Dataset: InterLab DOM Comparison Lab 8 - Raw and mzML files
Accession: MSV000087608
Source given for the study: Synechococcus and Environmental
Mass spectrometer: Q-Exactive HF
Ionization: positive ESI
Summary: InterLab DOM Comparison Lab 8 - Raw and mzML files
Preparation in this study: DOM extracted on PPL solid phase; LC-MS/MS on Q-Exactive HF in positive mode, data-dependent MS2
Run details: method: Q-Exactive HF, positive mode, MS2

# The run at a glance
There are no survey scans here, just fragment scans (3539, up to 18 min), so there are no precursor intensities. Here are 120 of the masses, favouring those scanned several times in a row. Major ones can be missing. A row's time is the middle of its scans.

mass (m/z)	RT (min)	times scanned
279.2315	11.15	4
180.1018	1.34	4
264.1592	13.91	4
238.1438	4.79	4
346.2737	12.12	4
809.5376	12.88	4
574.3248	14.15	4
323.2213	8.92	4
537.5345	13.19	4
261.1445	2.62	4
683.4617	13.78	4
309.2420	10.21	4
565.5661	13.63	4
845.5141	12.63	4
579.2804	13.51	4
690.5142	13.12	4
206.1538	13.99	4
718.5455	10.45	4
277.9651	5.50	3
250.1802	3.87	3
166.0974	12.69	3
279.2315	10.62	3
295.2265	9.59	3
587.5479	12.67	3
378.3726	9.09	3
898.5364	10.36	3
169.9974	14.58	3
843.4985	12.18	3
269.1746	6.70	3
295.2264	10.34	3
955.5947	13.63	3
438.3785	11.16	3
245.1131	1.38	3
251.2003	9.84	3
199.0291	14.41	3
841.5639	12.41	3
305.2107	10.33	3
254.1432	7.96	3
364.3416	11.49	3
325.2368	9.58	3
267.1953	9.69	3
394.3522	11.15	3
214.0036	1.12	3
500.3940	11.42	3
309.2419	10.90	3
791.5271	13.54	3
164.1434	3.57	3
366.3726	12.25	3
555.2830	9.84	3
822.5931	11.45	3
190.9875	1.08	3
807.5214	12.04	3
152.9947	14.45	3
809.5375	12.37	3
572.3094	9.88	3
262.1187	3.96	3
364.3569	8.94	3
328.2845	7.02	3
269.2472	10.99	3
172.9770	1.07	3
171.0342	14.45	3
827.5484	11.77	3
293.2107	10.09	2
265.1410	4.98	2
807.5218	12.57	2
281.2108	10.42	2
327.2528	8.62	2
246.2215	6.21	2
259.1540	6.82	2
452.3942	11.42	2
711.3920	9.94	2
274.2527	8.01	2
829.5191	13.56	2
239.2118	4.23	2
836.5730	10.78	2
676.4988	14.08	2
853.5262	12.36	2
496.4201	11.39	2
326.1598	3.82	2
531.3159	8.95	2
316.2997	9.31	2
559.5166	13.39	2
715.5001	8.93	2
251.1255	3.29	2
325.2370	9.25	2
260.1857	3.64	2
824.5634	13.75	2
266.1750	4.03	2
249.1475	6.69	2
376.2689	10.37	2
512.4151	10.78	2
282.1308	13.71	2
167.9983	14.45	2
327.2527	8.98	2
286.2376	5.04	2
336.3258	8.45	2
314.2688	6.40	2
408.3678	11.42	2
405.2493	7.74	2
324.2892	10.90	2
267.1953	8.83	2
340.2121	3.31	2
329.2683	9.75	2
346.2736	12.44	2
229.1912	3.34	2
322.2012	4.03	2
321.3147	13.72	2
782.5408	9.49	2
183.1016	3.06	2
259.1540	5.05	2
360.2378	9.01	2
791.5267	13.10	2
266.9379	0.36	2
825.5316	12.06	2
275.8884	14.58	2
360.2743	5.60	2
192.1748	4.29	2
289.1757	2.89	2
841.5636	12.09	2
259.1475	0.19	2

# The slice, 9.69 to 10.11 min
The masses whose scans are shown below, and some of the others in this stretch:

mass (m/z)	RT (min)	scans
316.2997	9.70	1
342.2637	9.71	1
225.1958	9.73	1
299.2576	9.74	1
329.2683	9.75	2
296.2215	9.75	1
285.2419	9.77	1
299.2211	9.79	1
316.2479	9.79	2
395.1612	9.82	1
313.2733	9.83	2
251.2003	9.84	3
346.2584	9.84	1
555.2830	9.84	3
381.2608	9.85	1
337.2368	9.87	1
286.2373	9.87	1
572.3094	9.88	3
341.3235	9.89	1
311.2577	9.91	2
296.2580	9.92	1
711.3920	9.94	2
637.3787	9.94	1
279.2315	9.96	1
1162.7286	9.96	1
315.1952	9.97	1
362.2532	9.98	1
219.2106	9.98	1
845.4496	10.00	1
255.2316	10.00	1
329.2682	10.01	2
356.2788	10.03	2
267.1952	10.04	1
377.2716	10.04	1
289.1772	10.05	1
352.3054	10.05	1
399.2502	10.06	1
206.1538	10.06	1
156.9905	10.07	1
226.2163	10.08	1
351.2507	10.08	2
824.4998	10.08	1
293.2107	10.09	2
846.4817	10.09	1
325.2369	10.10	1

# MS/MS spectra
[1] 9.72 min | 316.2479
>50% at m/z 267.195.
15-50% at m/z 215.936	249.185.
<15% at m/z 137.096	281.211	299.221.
The ion is C17H34NO4+.
Peak assignments:
137.096: C9H13O+
249.185: C16H25O2+
267.195: C16H27O3+
281.211: C17H29O3+ (H2O + NH3 lost)

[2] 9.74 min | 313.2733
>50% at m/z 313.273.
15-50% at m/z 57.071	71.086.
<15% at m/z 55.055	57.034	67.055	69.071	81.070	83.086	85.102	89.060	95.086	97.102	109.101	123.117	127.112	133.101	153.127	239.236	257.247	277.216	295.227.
The ion is C19H37O3+. Class: Glycerolipids.
Peak assignments:
55.055: C4H7+
57.034: C3H5O+
57.071: C4H9+
67.055: C5H7+
69.071: C5H9+
71.086: C5H11+
81.070: C6H9+
83.086: C6H11+
85.102: C6H13+
95.086: C7H11+
97.102: C7H13+
109.101: C8H13+
123.117: C9H15+
127.112: C8H15O+
133.101: C10H13+
153.127: C10H17O+
257.247: C16H33O2+ (C3H4O lost)
313.273: C19H37O3+ precursor

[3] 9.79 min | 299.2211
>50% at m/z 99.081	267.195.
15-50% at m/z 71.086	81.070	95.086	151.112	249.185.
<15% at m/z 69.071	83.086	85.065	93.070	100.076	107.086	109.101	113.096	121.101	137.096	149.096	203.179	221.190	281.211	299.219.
C17H31O4+; most likely C17H30O4 as [M+H]+. No structure assigned.
Peak assignments:
69.071: C5H9+
71.086: C5H11+
81.070: C6H9+
83.086: C6H11+
85.065: C5H9O+
93.070: C7H9+
95.086: C7H11+
99.081: C6H11O+
107.086: C8H11+
109.101: C8H13+
113.096: C7H13O+
121.101: C9H13+
137.096: C9H13O+
149.096: C10H13O+
151.112: C10H15O+
203.179: C15H23+
221.190: C15H25O+ (C2H6O3 lost)
249.185: C16H25O2+
267.195: C16H27O3+ (CH4O lost)
281.211: C17H29O3+ (H2O lost)
299.219: C17H31O4+ precursor

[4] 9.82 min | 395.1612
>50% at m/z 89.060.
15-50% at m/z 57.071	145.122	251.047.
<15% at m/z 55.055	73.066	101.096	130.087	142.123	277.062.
C20H28O6P+; most likely C20H27O6P as [M+H]+. No structure assigned. Class: Organic phosphoric acids and derivatives.
Chance of each structure for C20H27O6P [M+H]+:
CCCCOCCOCCOP(=O)(Oc1ccccc1)Oc1ccccc1 (in silico), p=20%
none of these, p=80%
Peak assignments:
55.055: C4H7+
57.071: C4H9+
73.066: C4H9O+
89.060: C4H9O2+
101.096: C6H13O+
145.122: C8H17O2+
251.047: C12H12O4P+
277.062: C14H14O4P+

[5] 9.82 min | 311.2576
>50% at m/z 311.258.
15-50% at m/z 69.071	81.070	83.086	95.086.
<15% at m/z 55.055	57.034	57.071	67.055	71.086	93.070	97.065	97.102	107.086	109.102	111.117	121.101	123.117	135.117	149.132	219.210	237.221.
The ion is C19H35O3+. Class: Glycerolipids. May be an in-source fragment.
Peak assignments:
55.055: C4H7+
57.034: C3H5O+
57.071: C4H9+
67.055: C5H7+
69.071: C5H9+
71.086: C5H11+
81.070: C6H9+
83.086: C6H11+
93.070: C7H9+
95.086: C7H11+
97.065: C6H9O+
97.102: C7H13+
107.086: C8H11+
109.102: C8H13+
111.117: C8H15+
121.101: C9H13+
123.117: C9H15+
135.117: C10H15+
149.132: C11H17+
219.210: C16H27+ (C3H8O3 lost)
237.221: C16H29O+ (C3H6O2 lost)
311.258: C19H35O3+ precursor

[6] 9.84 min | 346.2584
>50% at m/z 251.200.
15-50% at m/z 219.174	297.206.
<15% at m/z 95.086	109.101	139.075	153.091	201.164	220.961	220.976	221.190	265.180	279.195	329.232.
The ion is C18H36NO5+.
Peak assignments:
95.086: C7H11+
109.101: C8H13+
139.075: C8H11O2+
153.091: C9H13O2+
201.164: C15H21+
219.174: C15H23O+
221.190: C15H25O+
251.200: C16H27O2+
265.180: C16H25O3+
279.195: C17H27O3+
297.206: C17H29O4+
329.232: C18H33O5+ (NH3 lost)

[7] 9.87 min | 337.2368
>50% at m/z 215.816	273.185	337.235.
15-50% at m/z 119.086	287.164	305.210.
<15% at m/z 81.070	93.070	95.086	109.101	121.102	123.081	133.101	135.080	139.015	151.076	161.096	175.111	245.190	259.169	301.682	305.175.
Unassigned.

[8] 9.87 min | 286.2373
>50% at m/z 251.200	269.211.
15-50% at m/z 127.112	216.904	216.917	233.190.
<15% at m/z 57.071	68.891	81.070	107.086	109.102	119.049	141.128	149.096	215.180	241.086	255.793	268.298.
C16H32NO3+; most likely C16H28O3 as [M+NH4]+. No structure assigned.
Peak assignments:
57.071: C4H9+
81.070: C6H9+
107.086: C8H11+
109.102: C8H13+
119.049: C8H7O+
127.112: C8H15O+
141.128: C9H17O+
149.096: C10H13O+
215.180: C16H23+
233.190: C16H25O+ (2 H2O + NH3 lost)
251.200: C16H27O2+ (H2O + NH3 lost)
269.211: C16H29O3+ (NH3 lost)

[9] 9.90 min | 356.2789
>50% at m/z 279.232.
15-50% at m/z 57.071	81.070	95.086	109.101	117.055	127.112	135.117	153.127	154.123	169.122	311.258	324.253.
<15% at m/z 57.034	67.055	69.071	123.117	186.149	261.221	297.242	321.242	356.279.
The ion is C20H38NO4+.
Peak assignments:
57.034: C3H5O+
57.071: C4H9+
67.055: C5H7+
69.071: C5H9+
81.070: C6H9+
95.086: C7H11+
109.101: C8H13+
117.055: C5H9O3+
123.117: C9H15+
127.112: C8H15O+
135.117: C10H15+
153.127: C10H17O+
154.123: C9H16NO+
169.122: C10H17O2+
186.149: C10H20NO2+
261.221: C18H29O+
279.232: C18H31O2+ (C2H7NO2 lost)
297.242: C18H33O3+ (C2H5NO lost)
311.258: C19H35O3+ (CH3NO lost)
321.242: C20H33O3+ (H2O + NH3 lost)
356.279: C20H38NO4+ precursor

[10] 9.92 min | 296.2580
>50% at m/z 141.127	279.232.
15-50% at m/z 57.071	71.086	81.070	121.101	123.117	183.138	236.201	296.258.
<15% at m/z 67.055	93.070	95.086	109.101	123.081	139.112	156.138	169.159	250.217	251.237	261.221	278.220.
The ion is C18H34NO2+.
Peak assignments:
57.071: C4H9+
67.055: C5H7+
71.086: C5H11+
81.070: C6H9+
93.070: C7H9+
95.086: C7H11+
109.101: C8H13+
121.101: C9H13+
123.081: C8H11O+
123.117: C9H15+
139.112: C9H15O+
141.127: C9H17O+
156.138: C9H18NO+
169.159: C11H21O+
183.138: C11H19O2+
236.201: C15H26NO+ (C3H8O lost)
250.217: C16H28NO+ (C2H6O lost)
251.237: C17H31O+ (CH3NO lost)
279.232: C18H31O2+ (NH3 lost)
296.258: C18H34NO2+ precursor

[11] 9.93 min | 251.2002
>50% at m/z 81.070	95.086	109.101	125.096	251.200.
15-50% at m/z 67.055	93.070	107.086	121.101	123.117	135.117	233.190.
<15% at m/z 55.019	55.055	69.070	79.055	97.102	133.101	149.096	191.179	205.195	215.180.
The ion is C16H27O2+.
Peak assignments:
55.019: C3H3O+
55.055: C4H7+
67.055: C5H7+
69.070: C5H9+
79.055: C6H7+
81.070: C6H9+
93.070: C7H9+
95.086: C7H11+
97.102: C7H13+
107.086: C8H11+
109.101: C8H13+
121.101: C9H13+
123.117: C9H15+
125.096: C8H13O+
133.101: C10H13+
135.117: C10H15+
149.096: C10H13O+
191.179: C14H23+ (C2H4O2 lost)
205.195: C15H25+ (CH2O2 lost)
215.180: C16H23+ (2 H2O lost)
233.190: C16H25O+ (H2O lost)
251.200: C16H27O2+ precursor

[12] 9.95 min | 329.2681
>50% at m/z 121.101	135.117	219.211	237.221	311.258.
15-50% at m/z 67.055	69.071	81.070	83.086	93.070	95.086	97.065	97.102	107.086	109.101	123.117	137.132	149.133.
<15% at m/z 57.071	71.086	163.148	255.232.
The ion is C19H37O4+. Class: Glycerolipids.
Peak assignments:
57.071: C4H9+
67.055: C5H7+
69.071: C5H9+
71.086: C5H11+
81.070: C6H9+
83.086: C6H11+
93.070: C7H9+
95.086: C7H11+
97.065: C6H9O+
97.102: C7H13+
107.086: C8H11+
109.101: C8H13+
121.101: C9H13+
123.117: C9H15+
135.117: C10H15+
137.132: C10H17+
149.133: C11H17+
163.148: C12H19+
219.211: C16H27+
237.221: C16H29O+ (C3H8O3 lost)
255.232: C16H31O2+ (C3H6O2 lost)
311.258: C19H35O3+ (H2O lost)

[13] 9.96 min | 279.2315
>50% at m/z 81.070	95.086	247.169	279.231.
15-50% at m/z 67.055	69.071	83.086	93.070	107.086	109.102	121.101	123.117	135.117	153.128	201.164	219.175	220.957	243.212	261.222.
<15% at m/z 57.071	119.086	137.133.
The ion is C18H31O2+.
Peak assignments:
57.071: C4H9+
67.055: C5H7+
69.071: C5H9+
81.070: C6H9+
83.086: C6H11+
93.070: C7H9+
95.086: C7H11+
107.086: C8H11+
109.102: C8H13+
119.086: C9H11+
121.101: C9H13+
123.117: C9H15+
135.117: C10H15+
137.133: C10H17+
153.128: C10H17O+
201.164: C15H21+
219.175: C15H23O+ (C3H8O lost)
243.212: C18H27+ (2 H2O lost)
261.222: C18H29O+ (H2O lost)
279.231: C18H31O2+ precursor

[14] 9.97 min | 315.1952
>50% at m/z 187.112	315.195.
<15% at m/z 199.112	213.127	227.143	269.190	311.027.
Putatively 1,4a-dimethyl-9-oxo-7-propan-2-yl-3,4,10,10a-tetrahydro-2H-phenanthrene-1-carboxylic acid (C20H26O3, [M+H]+): CC(C)c1ccc2c(c1)C(=O)CC1C(C)(C(=O)O)CCCC21C. Belongs to Prenol lipids.
Peak assignments:
187.112: C13H15O+
199.112: C14H15O+
213.127: C15H17O+
227.143: C16H19O+ (C4H8O2 lost)
269.190: C19H25O+ (CH2O2 lost)
315.195: C20H27O3+ precursor

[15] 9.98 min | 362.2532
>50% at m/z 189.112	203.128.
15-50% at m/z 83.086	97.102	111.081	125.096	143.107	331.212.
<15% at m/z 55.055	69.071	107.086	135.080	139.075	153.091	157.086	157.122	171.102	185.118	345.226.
C18H36NO6+; most likely C18H32O6 as [M+NH4]+. No structure assigned. Class: Fatty Acyls.
Peak assignments:
55.055: C4H7+
69.071: C5H9+
83.086: C6H11+
97.102: C7H13+
107.086: C8H11+
111.081: C7H11O+
125.096: C8H13O+
135.080: C9H11O+
139.075: C8H11O2+
143.107: C8H15O2+
153.091: C9H13O2+
157.086: C8H13O3+
157.122: C9H17O2+
171.102: C9H15O3+
185.118: C10H17O3+
189.112: C9H17O4+
203.128: C10H19O4+
331.212: C17H31O6+ (CH5N lost)

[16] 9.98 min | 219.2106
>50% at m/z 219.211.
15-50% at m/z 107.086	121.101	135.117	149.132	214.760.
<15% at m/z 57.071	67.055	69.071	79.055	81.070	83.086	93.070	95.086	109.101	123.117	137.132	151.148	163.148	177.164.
The ion is C16H27+. May be an in-source fragment.
Peak assignments:
57.071: C4H9+
67.055: C5H7+
69.071: C5H9+
79.055: C6H7+
81.070: C6H9+
83.086: C6H11+
93.070: C7H9+
95.086: C7H11+
107.086: C8H11+
109.101: C8H13+
121.101: C9H13+ (C7H14 lost)
123.117: C9H15+ (C7H12 lost)
135.117: C10H15+ (C6H12 lost)
137.132: C10H17+ (C6H10 lost)
149.132: C11H17+ (C5H10 lost)
151.148: C11H19+ (C5H8 lost)
163.148: C12H19+ (C4H8 lost)
177.164: C13H21+ (C3H6 lost)
219.211: C16H27+ precursor

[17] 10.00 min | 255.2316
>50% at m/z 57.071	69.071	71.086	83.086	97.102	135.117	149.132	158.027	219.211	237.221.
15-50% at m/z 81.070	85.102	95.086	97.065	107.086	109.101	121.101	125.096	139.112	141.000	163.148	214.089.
The ion is C16H31O2+. Class: Fatty Acyls.
Peak assignments:
57.071: C4H9+
69.071: C5H9+
71.086: C5H11+
81.070: C6H9+
83.086: C6H11+
85.102: C6H13+
95.086: C7H11+
97.065: C6H9O+
97.102: C7H13+
107.086: C8H11+
109.101: C8H13+
121.101: C9H13+
125.096: C8H13O+
135.117: C10H15+
139.112: C9H15O+
219.211: C16H27+ (2 H2O lost)
237.221: C16H29O+ (H2O lost)

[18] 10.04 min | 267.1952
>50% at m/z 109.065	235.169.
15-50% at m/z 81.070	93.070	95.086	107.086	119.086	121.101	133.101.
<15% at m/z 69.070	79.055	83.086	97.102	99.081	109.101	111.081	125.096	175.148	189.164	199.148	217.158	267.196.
Tentatively the lipid FA 15:3;O methyl ester (C16H26O3, [M+H]+).
Peak assignments:
69.070: C5H9+
79.055: C6H7+
81.070: C6H9+
83.086: C6H11+
93.070: C7H9+
95.086: C7H11+
97.102: C7H13+
99.081: C6H11O+
107.086: C8H11+
109.065: C7H9O+
109.101: C8H13+
111.081: C7H11O+
119.086: C9H11+
121.101: C9H13+
125.096: C8H13O+
133.101: C10H13+
175.148: C13H19+ (C3H8O3 lost)
189.164: C14H21+ (C2H6O3 lost)
199.148: C15H19+
217.158: C15H21O+
235.169: C15H23O2+ (CH4O lost)
267.196: C16H27O3+ precursor

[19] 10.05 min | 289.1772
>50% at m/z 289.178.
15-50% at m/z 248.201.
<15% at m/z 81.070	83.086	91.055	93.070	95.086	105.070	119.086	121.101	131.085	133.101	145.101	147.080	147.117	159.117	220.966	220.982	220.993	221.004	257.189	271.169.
Elutes with scan 18, and the two masses fit one molecule, C16H26O3, as [M+H]+ there and [M+Na]+ here. So this ion is probably C16H26NaO3+.
Peak assignments:
81.070: C6H9+
83.086: C6H11+
91.055: C7H7+
93.070: C7H9+
95.086: C7H11+
105.070: C8H9+
119.086: C9H11+
121.101: C9H13+
131.085: C10H11+
133.101: C10H13+
145.101: C11H13+
147.080: C10H11O+
147.117: C11H15+
159.117: C12H15+
289.178: C16H26NaO3+ precursor

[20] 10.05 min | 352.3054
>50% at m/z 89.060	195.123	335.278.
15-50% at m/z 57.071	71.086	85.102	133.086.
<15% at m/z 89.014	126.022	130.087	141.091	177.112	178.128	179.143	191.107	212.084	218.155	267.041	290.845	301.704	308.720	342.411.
C18H42NO5+; most likely C18H38O5 as [M+NH4]+. No structure assigned. Class: Organooxygen compounds.
Chance of each structure for C18H38O5 [M+NH4]+:
2-[2-[2-(2-decoxyethoxy)ethoxy]ethoxy]ethanol, CCCCCCCCCCOCCOCCOCCOCCO, p=37%
2-[2-[2-[2-(8-methylnonoxy)ethoxy]ethoxy]ethoxy]ethanol, CC(C)CCCCCCCOCCOCCOCCOCCO, p=5%
none of these, p=58%
Peak assignments:
57.071: C4H9+
71.086: C5H11+
85.102: C6H13+
141.091: C8H13O2+
179.143: C12H19O+
195.123: C8H19O5+

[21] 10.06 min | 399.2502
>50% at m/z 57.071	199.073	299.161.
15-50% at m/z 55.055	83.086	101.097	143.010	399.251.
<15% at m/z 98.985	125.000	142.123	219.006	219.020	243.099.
[M+H]+ of C18H39O7P: Tri(butoxyethyl)phosphate, CCCCOCCOP(=O)(OCCOCCCC)OCCOCCCC. Class: Organic phosphoric acids and derivatives.
Chance of each structure for C18H39O7P [M+H]+:
Tri(butoxyethyl)phosphate, CCCCOCCOP(=O)(OCCOCCCC)OCCOCCCC, p=97%
none of these, p=3%
Peak assignments:
55.055: C4H7+
57.071: C4H9+
83.086: C6H11+
98.985: H4O4P+
101.097: C6H13O+
125.000: C2H6O4P+
143.010: C2H8O5P+
199.073: C6H16O5P+
243.099: C8H20O6P+
299.161: C12H28O6P+
399.251: C18H40O7P+ precursor

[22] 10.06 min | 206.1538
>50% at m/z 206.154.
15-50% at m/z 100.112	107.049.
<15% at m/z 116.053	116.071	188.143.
C13H20NO+; most likely C13H19NO as [M+H]+. No structure assigned. Class: Phenols.
Chance of each structure for C13H19NO [M+H]+:
2-[(cyclohexylamino)methyl]phenol, Oc1ccccc1CNC1CCCCC1, p=46%
none of these, p=54%
Peak assignments:
100.112: C6H14N+
107.049: C7H7O+ (C6H13N lost)
188.143: C13H18N+ (H2O lost)
206.154: C13H20NO+ precursor

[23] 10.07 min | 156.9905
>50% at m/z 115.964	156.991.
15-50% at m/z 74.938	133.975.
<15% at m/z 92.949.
Reads as inorganic or metal-containing ion.

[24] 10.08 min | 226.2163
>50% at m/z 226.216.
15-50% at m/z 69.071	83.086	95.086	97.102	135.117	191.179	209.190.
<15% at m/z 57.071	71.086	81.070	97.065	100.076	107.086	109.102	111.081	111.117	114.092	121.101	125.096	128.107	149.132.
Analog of FA 18:1 amide; mass difference -56.0626, -C4H8. That gives C14H27NO ([M+H]+). Most simply C4H8 fewer (shorter chain), position undetermined. Treat the relationship as a lead only.
Peak assignments:
57.071: C4H9+
69.071: C5H9+
71.086: C5H11+
81.070: C6H9+
83.086: C6H11+
95.086: C7H11+
97.065: C6H9O+
97.102: C7H13+
100.076: C5H10NO+
107.086: C8H11+
109.102: C8H13+
111.081: C7H11O+
111.117: C8H15+
114.092: C6H12NO+
121.101: C9H13+
125.096: C8H13O+
128.107: C7H14NO+ (C7H14 lost)
149.132: C11H17+
191.179: C14H23+ (H2O + NH3 lost)
209.190: C14H25O+ (NH3 lost)
226.216: C14H28NO+ precursor

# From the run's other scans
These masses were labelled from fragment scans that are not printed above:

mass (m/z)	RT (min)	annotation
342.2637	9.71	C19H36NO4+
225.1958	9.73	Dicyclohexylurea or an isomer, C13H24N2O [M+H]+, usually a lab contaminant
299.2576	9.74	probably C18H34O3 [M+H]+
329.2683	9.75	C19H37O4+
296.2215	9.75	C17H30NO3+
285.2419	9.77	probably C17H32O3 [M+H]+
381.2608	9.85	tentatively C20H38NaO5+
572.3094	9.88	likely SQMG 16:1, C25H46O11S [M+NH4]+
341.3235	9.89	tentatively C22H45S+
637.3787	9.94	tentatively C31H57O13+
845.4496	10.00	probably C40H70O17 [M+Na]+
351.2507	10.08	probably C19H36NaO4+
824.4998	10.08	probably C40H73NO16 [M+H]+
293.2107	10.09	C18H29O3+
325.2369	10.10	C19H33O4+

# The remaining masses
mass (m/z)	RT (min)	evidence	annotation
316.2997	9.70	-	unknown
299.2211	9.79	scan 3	probably C17H30O4 [M+H]+
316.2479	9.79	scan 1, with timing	probably [M+NH4]+ of the molecule that gives 299.2211 (C17H30O4)
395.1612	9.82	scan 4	probably C20H27O6P [M+H]+
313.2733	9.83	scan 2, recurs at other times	C19H37O3+ (perhaps background, or a peak's tail)
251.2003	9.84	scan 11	C16H27O2+
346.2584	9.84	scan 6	C18H36NO5+
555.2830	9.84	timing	probably [M+H]+ of the molecule that gives 572.3094 (likely SQMG 16:1)
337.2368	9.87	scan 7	unknown
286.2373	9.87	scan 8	probably C16H28O3 [M+NH4]+
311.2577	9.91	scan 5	C19H35O3+
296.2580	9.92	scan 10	C18H34NO2+
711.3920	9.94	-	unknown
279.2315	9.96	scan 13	C18H31O2+
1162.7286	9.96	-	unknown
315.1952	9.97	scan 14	putatively 1,4a-dimethyl-9-oxo-7-propan-2-yl-3,4,10,10a-tetrahydro-2H-phenanthrene-1-carboxylic acid, C20H26O3 [M+H]+
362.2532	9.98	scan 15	probably C18H32O6 [M+NH4]+
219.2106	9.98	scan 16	C16H27+
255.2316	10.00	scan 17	C16H31O2+
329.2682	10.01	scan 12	C19H37O4+
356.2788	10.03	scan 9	C20H38NO4+
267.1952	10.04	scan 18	tentatively FA 15:3;O methyl ester, C16H26O3 [M+H]+
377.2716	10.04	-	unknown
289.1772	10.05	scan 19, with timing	probably [M+Na]+ of the molecule that gives 267.1952 (tentatively FA 15:3;O methyl ester)
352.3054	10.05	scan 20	probably C18H38O5 [M+NH4]+
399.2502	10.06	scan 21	Tri(butoxyethyl)phosphate, C18H39O7P [M+H]+, usually a lab contaminant
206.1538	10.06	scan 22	probably C13H19NO [M+H]+
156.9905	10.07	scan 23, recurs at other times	probably an inorganic or metal-containing ion (perhaps background, or a peak's tail)
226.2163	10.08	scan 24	probably C14H27NO [M+H]+
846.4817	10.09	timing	probably [M+Na]+ of the molecule that gives 824.4998 (C40H73NO16)

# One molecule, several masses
- At 9.79 min, 2 masses probably come from one molecule, C17H30O4: 299.2211 [M+H]+ and 316.2479 [M+NH4]+.
- At 9.88 min, 2 masses probably come from one molecule, likely SQMG 16:1 (C25H46O11S): 572.3094 [M+NH4]+ and 555.2830 [M+H]+.
- At 10.04 min, 2 masses probably come from one molecule, tentatively FA 15:3;O methyl ester (C16H26O3): 267.1952 [M+H]+ and 289.1772 [M+Na]+.
- At 10.08 min, 2 masses probably come from one molecule, C40H73NO16: 824.4998 [M+H]+ and 846.4817 [M+Na]+.